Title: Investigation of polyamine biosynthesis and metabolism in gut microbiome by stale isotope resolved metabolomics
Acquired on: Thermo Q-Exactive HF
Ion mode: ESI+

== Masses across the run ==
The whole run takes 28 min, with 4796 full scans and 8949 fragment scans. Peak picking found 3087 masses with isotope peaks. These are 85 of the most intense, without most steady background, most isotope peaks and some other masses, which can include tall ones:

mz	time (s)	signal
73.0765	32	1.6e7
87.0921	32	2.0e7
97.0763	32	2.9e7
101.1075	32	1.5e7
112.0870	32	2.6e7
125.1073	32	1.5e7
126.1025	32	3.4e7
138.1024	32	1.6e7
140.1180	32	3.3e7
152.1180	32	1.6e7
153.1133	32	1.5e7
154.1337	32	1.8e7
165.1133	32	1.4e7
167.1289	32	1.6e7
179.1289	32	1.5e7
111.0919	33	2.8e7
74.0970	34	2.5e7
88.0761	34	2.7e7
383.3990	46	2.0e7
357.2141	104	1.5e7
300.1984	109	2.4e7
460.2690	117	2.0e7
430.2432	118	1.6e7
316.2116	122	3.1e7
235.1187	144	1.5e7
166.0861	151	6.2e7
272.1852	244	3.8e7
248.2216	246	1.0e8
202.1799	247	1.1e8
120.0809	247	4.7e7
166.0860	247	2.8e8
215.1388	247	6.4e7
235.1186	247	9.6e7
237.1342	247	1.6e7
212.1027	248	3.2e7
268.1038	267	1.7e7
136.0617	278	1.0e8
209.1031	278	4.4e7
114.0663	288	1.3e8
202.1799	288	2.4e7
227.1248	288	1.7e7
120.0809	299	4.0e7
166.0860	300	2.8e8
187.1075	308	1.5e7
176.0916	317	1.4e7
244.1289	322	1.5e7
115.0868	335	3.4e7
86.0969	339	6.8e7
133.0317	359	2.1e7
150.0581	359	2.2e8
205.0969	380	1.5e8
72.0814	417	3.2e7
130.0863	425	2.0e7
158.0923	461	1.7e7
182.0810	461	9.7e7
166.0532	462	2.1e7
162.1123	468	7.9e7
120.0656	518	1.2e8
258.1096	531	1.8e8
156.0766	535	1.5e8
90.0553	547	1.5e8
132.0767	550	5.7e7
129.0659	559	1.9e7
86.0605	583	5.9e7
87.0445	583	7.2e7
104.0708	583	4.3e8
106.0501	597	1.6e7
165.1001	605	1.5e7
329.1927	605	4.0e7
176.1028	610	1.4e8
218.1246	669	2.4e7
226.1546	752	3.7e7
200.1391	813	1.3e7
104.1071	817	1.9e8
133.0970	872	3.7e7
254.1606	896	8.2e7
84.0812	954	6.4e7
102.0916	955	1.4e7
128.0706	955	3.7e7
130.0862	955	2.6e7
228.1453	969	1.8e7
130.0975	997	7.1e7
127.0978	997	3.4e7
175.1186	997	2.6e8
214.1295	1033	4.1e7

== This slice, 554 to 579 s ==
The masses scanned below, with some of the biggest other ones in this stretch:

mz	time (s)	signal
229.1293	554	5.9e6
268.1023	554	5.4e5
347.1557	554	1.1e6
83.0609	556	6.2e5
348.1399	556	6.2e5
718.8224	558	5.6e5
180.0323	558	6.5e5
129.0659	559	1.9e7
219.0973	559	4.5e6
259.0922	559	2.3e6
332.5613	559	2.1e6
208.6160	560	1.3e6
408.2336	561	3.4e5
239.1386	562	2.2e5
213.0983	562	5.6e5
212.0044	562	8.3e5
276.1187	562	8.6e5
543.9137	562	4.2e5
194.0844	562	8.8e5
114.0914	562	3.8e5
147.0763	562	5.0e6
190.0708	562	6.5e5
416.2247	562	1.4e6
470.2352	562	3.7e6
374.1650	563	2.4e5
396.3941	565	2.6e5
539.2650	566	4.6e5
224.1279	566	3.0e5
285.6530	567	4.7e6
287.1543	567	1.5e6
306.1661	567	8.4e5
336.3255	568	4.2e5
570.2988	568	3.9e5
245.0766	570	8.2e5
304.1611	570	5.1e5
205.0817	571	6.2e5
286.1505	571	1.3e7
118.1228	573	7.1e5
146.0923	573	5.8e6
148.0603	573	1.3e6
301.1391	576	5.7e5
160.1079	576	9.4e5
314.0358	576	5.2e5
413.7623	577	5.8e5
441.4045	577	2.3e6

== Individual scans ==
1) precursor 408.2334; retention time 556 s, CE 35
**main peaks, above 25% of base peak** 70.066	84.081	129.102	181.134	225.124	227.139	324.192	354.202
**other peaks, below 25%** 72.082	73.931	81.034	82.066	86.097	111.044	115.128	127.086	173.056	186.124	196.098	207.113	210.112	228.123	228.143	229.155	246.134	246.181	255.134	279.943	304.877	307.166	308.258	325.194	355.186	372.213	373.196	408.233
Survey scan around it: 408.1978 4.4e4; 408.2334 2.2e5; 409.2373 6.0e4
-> C17H34N3O8+; most likely C17H33N3O8 as [M+H]+. No structure assigned. Likely class: Carboxylic acids and derivatives.
Ranked candidates for C17H33N3O8 [M+H]+:
- CC(C)C(NC(=O)C(N)CCCCNCC(=O)C(O)C(O)C(O)CO)C(=O)O (in silico) 0.13
- something else 0.87
Peak formulas, by exact mass:
- 408.233: C17H34N3O8+ (precursor)
- 372.213: C17H30N3O6+
- 354.202: C17H28N3O5+
- 324.192: C16H26N3O4+
- 307.166: C16H23N2O4+
- 246.181: C11H24N3O3+
- 246.134: C11H20NO5+
- 229.155: C11H21N2O3+
- 228.123: C11H18NO4+
- 227.139: C11H19N2O3+
- 210.112: C11H16NO3+
- 207.113: C11H15N2O2+
- 196.098: C10H14NO3+
- 186.124: C8H16N3O2+
- 181.134: C10H17N2O+
- 173.056: C6H9N2O4+
- 129.102: C6H13N2O+
- 127.086: C6H11N2O+
- 111.044: C6H7O2+
- 86.097: C5H12N+
- 84.081: C5H10N+
- 82.066: C5H8N+
- 81.034: C5H5O+
- 72.082: C4H10N+
- 70.066: C4H8N+

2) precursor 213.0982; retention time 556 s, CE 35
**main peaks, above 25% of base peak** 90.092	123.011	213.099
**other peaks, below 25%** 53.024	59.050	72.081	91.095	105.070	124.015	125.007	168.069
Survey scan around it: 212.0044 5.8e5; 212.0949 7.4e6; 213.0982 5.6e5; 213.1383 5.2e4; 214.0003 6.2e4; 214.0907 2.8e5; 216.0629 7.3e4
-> Composition C7H18NO4S+; not identified further. Likely class: Organic sulfonic acids and derivatives. The selected precursor is its M+1 isotope peak.

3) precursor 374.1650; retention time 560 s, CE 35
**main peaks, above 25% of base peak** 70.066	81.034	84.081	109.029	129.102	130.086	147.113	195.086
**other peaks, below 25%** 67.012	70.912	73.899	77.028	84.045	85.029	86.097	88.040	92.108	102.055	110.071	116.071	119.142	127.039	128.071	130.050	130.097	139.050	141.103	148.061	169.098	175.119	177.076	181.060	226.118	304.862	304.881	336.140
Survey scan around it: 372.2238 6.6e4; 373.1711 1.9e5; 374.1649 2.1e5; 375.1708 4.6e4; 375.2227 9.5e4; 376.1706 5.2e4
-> Small ions: 169.098 C8H13N2O2+, 147.113 C6H15N2O2+, 141.103 C7H13N2O+, 139.050 C6H7N2O2+, 130.097 C5H12N3O+, 130.086 C6H12NO2+, 130.050 C5H8NO3+, 129.102 C6H13N2O+, 128.071 C6H10NO2+, 127.039 C6H7O3+, 116.071 C5H10NO2+, 110.071 C5H8N3+, 109.029 C6H5O2+, 102.055 C4H8NO2+, 88.040 C3H6NO2+, 86.097 C5H12N+, 85.029 C4H5O2+, 84.081 C5H10N+, 84.045 C4H6NO+, 81.034 C5H5O+, 70.066 C4H8N+. Commonly read as 110.071 (histidine immonium), 84.081 (lysine or pipecolate immonium), 84.045 (glutamate or glutamine fragment), though other structures fit.

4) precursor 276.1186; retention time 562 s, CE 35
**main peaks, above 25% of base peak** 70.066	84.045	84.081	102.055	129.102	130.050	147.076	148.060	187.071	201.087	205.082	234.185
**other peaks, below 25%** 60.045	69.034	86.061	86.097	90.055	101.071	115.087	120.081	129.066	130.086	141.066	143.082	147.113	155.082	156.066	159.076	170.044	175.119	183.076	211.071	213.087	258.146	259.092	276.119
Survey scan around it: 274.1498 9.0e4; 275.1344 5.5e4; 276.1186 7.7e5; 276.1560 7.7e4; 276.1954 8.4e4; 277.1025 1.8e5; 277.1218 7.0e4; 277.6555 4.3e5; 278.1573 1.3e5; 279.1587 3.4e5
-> Composition C10H18N3O6+; not identified further.
Peak formulas, by exact mass:
- 276.119: C10H18N3O6+ (precursor)
- 259.092: C10H15N2O6+
- 213.087: C9H13N2O4+
- 211.071: C9H11N2O4+
- 205.082: C7H13N2O5+
- 201.087: C8H13N2O4+
- 187.071: C7H11N2O4+
- 183.076: C8H11N2O3+
- 170.044: C7H8NO4+
- 159.076: C6H11N2O3+
- 156.066: C7H10NO3+
- 155.082: C7H11N2O2+
- 148.060: C5H10NO4+
- 147.113: C6H15N2O2+
- 147.076: C5H11N2O3+
- 143.082: C6H11N2O2+
- 141.066: C6H9N2O2+
- 130.086: C6H12NO2+
- 130.050: C5H8NO3+
- 129.102: C6H13N2O+
- 129.066: C5H9N2O2+
- 120.081: C8H10N+
- 115.087: C5H11N2O+
- 102.055: C4H8NO2+
- 101.071: C4H9N2O+
- 90.055: C3H8NO2+
- 86.097: C5H12N+
- 86.061: C4H8NO+
- 84.081: C5H10N+
- 84.045: C4H6NO+
- 70.066: C4H8N+
- 69.034: C4H5O+
- 60.045: C2H6NO+

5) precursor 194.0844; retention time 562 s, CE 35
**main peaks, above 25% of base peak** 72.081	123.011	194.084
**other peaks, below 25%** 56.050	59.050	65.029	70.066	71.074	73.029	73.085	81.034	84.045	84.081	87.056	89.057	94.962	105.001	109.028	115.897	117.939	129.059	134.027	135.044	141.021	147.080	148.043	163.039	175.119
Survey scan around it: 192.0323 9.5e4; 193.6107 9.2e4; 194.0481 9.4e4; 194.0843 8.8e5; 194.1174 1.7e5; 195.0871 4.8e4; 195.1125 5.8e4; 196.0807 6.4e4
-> Ion formula probably C7H16NO3S+.
Peak formulas, by exact mass:
- 194.084: C7H16NO3S+ (precursor)
- 148.043: C5H10NO2S+
- 134.027: C4H8NO2S+
- 123.011: C3H7O3S+
- 105.001: C3H5O2S+
- 72.081: C4H10N+
- 70.066: C4H8N+
- 56.050: C3H6N+

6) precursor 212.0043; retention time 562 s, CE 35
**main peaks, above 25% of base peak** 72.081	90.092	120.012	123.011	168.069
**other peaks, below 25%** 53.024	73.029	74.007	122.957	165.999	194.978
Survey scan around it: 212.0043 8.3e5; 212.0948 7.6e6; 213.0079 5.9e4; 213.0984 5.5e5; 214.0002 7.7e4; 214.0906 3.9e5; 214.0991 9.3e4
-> Ion formula probably C5H10NO4S2+. The spectrum may be mixed.
Peak formulas, by exact mass:
- 194.978: C5H7O4S2+
- 165.999: C4H8NO2S2+
- 123.011: C3H7O3S+
- 122.957: C2H3O2S2+
- 120.012: C3H6NO2S+
- 74.007: C2H4NS+
- 73.029: C3H5O2+
- 72.081: C4H10N+

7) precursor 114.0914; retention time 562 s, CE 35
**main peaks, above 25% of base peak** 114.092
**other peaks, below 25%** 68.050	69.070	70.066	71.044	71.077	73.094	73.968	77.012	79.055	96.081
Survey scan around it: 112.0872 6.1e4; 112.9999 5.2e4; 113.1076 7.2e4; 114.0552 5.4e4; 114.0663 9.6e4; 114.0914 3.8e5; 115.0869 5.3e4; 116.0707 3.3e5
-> Composition C6H12NO+; not identified further.
Peak formulas, by exact mass:
- 114.092: C6H12NO+ (precursor)
- 96.081: C6H10N+
- 79.055: C6H7+
- 70.066: C4H8N+
- 69.070: C5H9+
- 68.050: C4H6N+

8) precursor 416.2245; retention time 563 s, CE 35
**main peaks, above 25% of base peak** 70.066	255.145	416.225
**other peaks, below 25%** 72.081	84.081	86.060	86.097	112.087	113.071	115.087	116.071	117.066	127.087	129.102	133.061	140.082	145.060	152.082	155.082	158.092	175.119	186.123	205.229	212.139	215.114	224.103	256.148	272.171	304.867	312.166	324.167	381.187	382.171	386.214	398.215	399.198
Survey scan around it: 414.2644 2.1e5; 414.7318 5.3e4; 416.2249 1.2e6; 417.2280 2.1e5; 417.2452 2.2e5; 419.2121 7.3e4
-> C16H30N7O6+; most likely C16H29N7O6 as [M+H]+. No structure assigned. Likely class: Polypeptides.
Peak formulas, by exact mass:
- 416.225: C16H30N7O6+ (precursor)
- 398.215: C16H28N7O5+
- 312.166: C13H22N5O4+
- 255.145: C11H19N4O3+
- 215.114: C8H15N4O3+
- 212.139: C10H18N3O2+
- 175.119: C6H15N4O2+
- 158.092: C6H12N3O2+
- 155.082: C7H11N2O2+
- 152.082: C7H10N3O+
- 145.060: C5H9N2O3+
- 140.082: C6H10N3O+
- 129.102: C6H13N2O+
- 127.087: C6H11N2O+
- 117.066: C4H9N2O2+
- 116.071: C5H10NO2+
- 115.087: C5H11N2O+
- 113.071: C5H9N2O+
- 112.087: C5H10N3+
- 86.097: C5H12N+
- 86.060: C4H8NO+
- 84.081: C5H10N+
- 70.066: C4H8N+

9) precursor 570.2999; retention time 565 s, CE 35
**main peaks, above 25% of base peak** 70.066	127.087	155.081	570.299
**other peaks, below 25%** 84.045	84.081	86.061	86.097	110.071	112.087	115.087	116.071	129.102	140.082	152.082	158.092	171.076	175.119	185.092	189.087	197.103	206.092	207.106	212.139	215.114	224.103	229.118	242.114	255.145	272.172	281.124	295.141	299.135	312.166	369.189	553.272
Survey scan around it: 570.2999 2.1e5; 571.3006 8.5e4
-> Small ions: 171.076 C7H11N2O3+, 158.092 C6H12N3O2+, 152.082 C7H10N3O+, 140.082 C6H10N3O+, 129.102 C6H13N2O+, 127.087 C6H11N2O+, 115.087 C5H11N2O+, 112.087 C5H10N3+, 110.071 C5H8N3+, 86.061 C4H8NO+, 84.045 C4H6NO+, 70.066 C4H8N+. Commonly read as 70.066 (proline immonium), though other structures fit. Tentative formulas, best first: C23H40N9O8+, score 0.14.

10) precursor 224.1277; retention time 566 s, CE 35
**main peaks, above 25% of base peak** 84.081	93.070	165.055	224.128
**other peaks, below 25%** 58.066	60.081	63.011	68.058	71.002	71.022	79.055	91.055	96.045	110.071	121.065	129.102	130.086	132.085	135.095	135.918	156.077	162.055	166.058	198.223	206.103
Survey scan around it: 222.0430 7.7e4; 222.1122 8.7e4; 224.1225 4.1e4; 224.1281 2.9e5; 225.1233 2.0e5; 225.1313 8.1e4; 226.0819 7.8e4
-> Composition C12H18NO3+; not identified further.
Peak formulas, by exact mass:
- 224.128: C12H18NO3+ (precursor)
- 165.055: C9H9O3+
- 162.055: C9H8NO2+
- 130.086: C6H12NO2+
- 121.065: C8H9O+
- 96.045: C5H6NO+
- 93.070: C7H9+
- 84.081: C5H10N+
- 79.055: C6H7+
- 60.081: C3H10N+
- 58.066: C3H8N+

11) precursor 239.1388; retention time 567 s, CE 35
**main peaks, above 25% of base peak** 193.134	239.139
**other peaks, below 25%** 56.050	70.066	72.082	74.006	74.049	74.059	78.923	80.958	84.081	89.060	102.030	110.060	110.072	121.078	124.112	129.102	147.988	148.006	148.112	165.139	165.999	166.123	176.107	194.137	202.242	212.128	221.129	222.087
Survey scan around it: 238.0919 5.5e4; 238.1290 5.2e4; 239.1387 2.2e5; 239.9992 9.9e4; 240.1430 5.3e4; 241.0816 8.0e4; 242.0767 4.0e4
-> Composition C12H19N2O3+; not identified further.
Ranked candidates for C12H18N2O3 [M+H]+:
- O=C(O)C1C2CNCC(C2)C2CCCC(=O)N21 0.04
- 2-amino-6-(2-formyl-5-methylpyrrol-1-yl)hexanoic acid, Cc1ccc(C=O)n1CCCCC(N)C(=O)O (in silico) 0.04
- O=C(O)C1CC2(CN1)CC1(CCCC1)NC2=O 0.03
- something else 0.89
Peak formulas, by exact mass:
- 239.139: C12H19N2O3+ (precursor)
- 221.129: C12H17N2O2+
- 212.128: C11H18NO3+
- 193.134: C11H17N2O+
- 176.107: C11H14NO+
- 166.123: C10H16NO+
- 165.139: C10H17N2+
- 148.112: C10H14N+
- 129.102: C6H13N2O+
- 110.060: C6H8NO+
- 84.081: C5H10N+
- 70.066: C4H8N+
- 56.050: C3H6N+

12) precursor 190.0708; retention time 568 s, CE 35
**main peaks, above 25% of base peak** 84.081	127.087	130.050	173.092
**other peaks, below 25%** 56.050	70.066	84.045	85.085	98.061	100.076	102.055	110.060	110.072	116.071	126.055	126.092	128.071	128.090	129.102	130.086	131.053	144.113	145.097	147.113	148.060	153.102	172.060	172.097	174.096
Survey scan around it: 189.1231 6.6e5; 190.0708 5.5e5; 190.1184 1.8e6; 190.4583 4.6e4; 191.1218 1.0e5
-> C7H12NO5+; most likely C7H11NO5 as [M+H]+. No structure assigned. Some main peaks are unassigned, so the spectrum may be mixed. The spectrum may be mixed.

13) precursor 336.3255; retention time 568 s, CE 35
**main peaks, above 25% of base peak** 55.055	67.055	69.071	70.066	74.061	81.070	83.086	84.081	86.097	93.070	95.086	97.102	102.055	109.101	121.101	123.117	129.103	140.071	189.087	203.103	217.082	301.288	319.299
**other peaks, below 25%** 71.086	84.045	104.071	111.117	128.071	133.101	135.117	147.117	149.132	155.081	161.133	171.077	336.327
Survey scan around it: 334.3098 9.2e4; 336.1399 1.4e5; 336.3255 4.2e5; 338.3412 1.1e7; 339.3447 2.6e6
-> Ion formula probably C22H42NO+.
Peak formulas, by exact mass:
- 336.327: C22H42NO+ (precursor)
- 319.299: C22H39O+
- 161.133: C12H17+
- 149.132: C11H17+
- 147.117: C11H15+
- 135.117: C10H15+
- 133.101: C10H13+
- 123.117: C9H15+
- 121.101: C9H13+
- 111.117: C8H15+
- 109.101: C8H13+
- 97.102: C7H13+
- 95.086: C7H11+
- 93.070: C7H9+
- 86.097: C5H12N+
- 84.081: C5H10N+
- 84.045: C4H6NO+
- 83.086: C6H11+
- 81.070: C6H9+
- 74.061: C3H8NO+
- 71.086: C5H11+
- 70.066: C4H8N+
- 69.071: C5H9+
- 67.055: C5H7+
- 55.055: C4H7+

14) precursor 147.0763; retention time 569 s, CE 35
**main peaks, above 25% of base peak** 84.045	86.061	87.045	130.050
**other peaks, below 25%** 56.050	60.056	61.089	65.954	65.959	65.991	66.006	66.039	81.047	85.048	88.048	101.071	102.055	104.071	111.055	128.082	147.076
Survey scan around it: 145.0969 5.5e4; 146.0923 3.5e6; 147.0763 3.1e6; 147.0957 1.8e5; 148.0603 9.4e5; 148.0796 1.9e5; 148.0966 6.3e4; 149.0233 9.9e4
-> Composition C5H11N2O3+; not identified further. Likely class: Carboxylic acids and derivatives. May be an in-source fragment.
Peak formulas, by exact mass:
- 147.076: C5H11N2O3+ (precursor)
- 130.050: C5H8NO3+
- 111.055: C5H7N2O+
- 104.071: C4H10NO2+
- 102.055: C4H8NO2+
- 87.045: C4H7O2+
- 86.061: C4H8NO+
- 84.045: C4H6NO+

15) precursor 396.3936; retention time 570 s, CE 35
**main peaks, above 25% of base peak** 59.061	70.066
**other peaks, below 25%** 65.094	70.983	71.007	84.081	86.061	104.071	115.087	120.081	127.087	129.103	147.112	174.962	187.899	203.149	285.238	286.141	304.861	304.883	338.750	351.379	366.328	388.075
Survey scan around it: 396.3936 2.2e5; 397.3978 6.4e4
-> Small ions: 129.103 C6H13N2O+, 127.087 C6H11N2O+, 120.081 C8H10N+, 115.087 C5H11N2O+, 104.071 C4H10NO2+, 86.061 C4H8NO+, 84.081 C5H10N+, 70.066 C4H8N+, 59.061 C2H7N2+. Commonly read as 70.066 (proline immonium), though other structures fit. Tentative formulas, best first: C24H50N3O+, score 0.11.

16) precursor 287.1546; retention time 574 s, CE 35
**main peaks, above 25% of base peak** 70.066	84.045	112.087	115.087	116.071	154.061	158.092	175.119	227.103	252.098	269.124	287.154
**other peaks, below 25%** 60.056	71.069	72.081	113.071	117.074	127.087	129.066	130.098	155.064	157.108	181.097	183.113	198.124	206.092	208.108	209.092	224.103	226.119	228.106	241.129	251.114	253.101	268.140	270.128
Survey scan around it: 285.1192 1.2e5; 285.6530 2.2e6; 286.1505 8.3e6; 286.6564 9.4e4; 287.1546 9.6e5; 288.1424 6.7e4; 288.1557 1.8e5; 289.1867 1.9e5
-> Small ions: 158.092 C6H12N3O2+, 157.108 C6H13N4O+, 154.061 C6H8N3O2+, 130.098 C5H12N3O+, 129.066 C5H9N2O2+, 127.087 C6H11N2O+, 116.071 C5H10NO2+, 115.087 C5H11N2O+, 113.071 C5H9N2O+, 112.087 C5H10N3+, 84.045 C4H6NO+, 70.066 C4H8N+. Commonly read as 84.045 (glutamate or glutamine fragment), 70.066 (proline immonium), though other structures fit.

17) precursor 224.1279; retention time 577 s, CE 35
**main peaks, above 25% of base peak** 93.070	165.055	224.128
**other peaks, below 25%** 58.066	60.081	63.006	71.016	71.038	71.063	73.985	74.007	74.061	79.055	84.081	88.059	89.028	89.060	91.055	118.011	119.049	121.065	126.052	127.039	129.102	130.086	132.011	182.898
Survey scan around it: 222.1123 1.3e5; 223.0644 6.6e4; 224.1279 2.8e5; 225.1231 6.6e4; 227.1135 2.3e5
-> Composition C12H18NO3+; not identified further.
Peak formulas, by exact mass:
- 224.128: C12H18NO3+ (precursor)
- 165.055: C9H9O3+
- 130.086: C6H12NO2+
- 127.039: C6H7O3+
- 121.065: C8H9O+
- 119.049: C8H7O+
- 93.070: C7H9+
- 91.055: C7H7+
- 84.081: C5H10N+
- 79.055: C6H7+
- 74.061: C3H8NO+
- 60.081: C3H10N+
- 58.066: C3H8N+

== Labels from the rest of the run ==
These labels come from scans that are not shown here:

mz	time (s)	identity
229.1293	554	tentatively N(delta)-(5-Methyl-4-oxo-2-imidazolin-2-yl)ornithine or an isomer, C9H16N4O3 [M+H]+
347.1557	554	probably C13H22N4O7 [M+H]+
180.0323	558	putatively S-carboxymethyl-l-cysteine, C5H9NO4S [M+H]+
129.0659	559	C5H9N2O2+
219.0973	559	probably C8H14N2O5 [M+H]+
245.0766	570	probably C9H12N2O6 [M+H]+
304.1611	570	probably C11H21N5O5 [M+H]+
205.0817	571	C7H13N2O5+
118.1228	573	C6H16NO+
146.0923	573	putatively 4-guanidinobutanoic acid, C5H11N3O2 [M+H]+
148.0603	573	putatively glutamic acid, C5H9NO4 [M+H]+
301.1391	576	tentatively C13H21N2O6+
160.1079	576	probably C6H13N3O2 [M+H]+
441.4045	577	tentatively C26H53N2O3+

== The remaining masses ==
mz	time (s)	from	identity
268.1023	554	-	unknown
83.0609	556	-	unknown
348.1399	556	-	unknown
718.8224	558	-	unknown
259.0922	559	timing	probably [2M+H]+ of the molecule that gives 147.0763 (C5H7NO3)
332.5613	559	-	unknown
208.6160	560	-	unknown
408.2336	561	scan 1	probably C17H33N3O8 [M+H]+
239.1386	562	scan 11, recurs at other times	C12H19N2O3+ (perhaps background, or a peak's tail)
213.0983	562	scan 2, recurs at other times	perhaps an isotope peak of C7H18NO4S+ (perhaps background, or a peak's tail)
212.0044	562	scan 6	tentatively C5H10NO4S2+ (the spectrum may be mixed)
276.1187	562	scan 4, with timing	probably [2M+NH4]+ of the molecule that gives 147.0763 (C5H7NO3)
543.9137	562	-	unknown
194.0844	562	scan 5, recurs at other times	tentatively C7H16NO3S+ (perhaps background, or a peak's tail)
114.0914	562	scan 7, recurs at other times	C6H12NO+ (perhaps background, or a peak's tail)
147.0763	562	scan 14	C5H11N2O3+, which with 259.0922 and 276.1187 fits [M+NH4]+ of C5H7NO3
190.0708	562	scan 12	probably C7H11NO5 [M+H]+ (the spectrum may be mixed)
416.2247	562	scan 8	probably C16H29N7O6 [M+H]+
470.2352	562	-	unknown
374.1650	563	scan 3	unknown
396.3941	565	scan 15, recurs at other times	unknown (perhaps background, or a peak's tail)
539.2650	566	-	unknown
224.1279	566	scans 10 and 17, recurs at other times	C12H18NO3+ (perhaps background, or a peak's tail)
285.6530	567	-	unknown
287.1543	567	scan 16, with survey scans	probably an isotope peak of 286.1505
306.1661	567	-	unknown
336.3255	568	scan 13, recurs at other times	tentatively C22H42NO+ (perhaps background, or a peak's tail)
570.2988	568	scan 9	unknown
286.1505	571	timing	probably [M+H-H2O]+ of the molecule that gives 304.1611 (C11H21N5O5)
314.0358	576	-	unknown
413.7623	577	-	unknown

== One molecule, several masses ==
- At 562 s, 3 masses probably come from one molecule, C5H7NO3: 147.0763 [M+NH4]+, 259.0922 [2M+H]+ and 276.1187 [2M+NH4]+.
- At 570 s, 2 masses probably come from one molecule, C11H21N5O5: 304.1611 [M+H]+ and 286.1505 [M+H-H2O]+.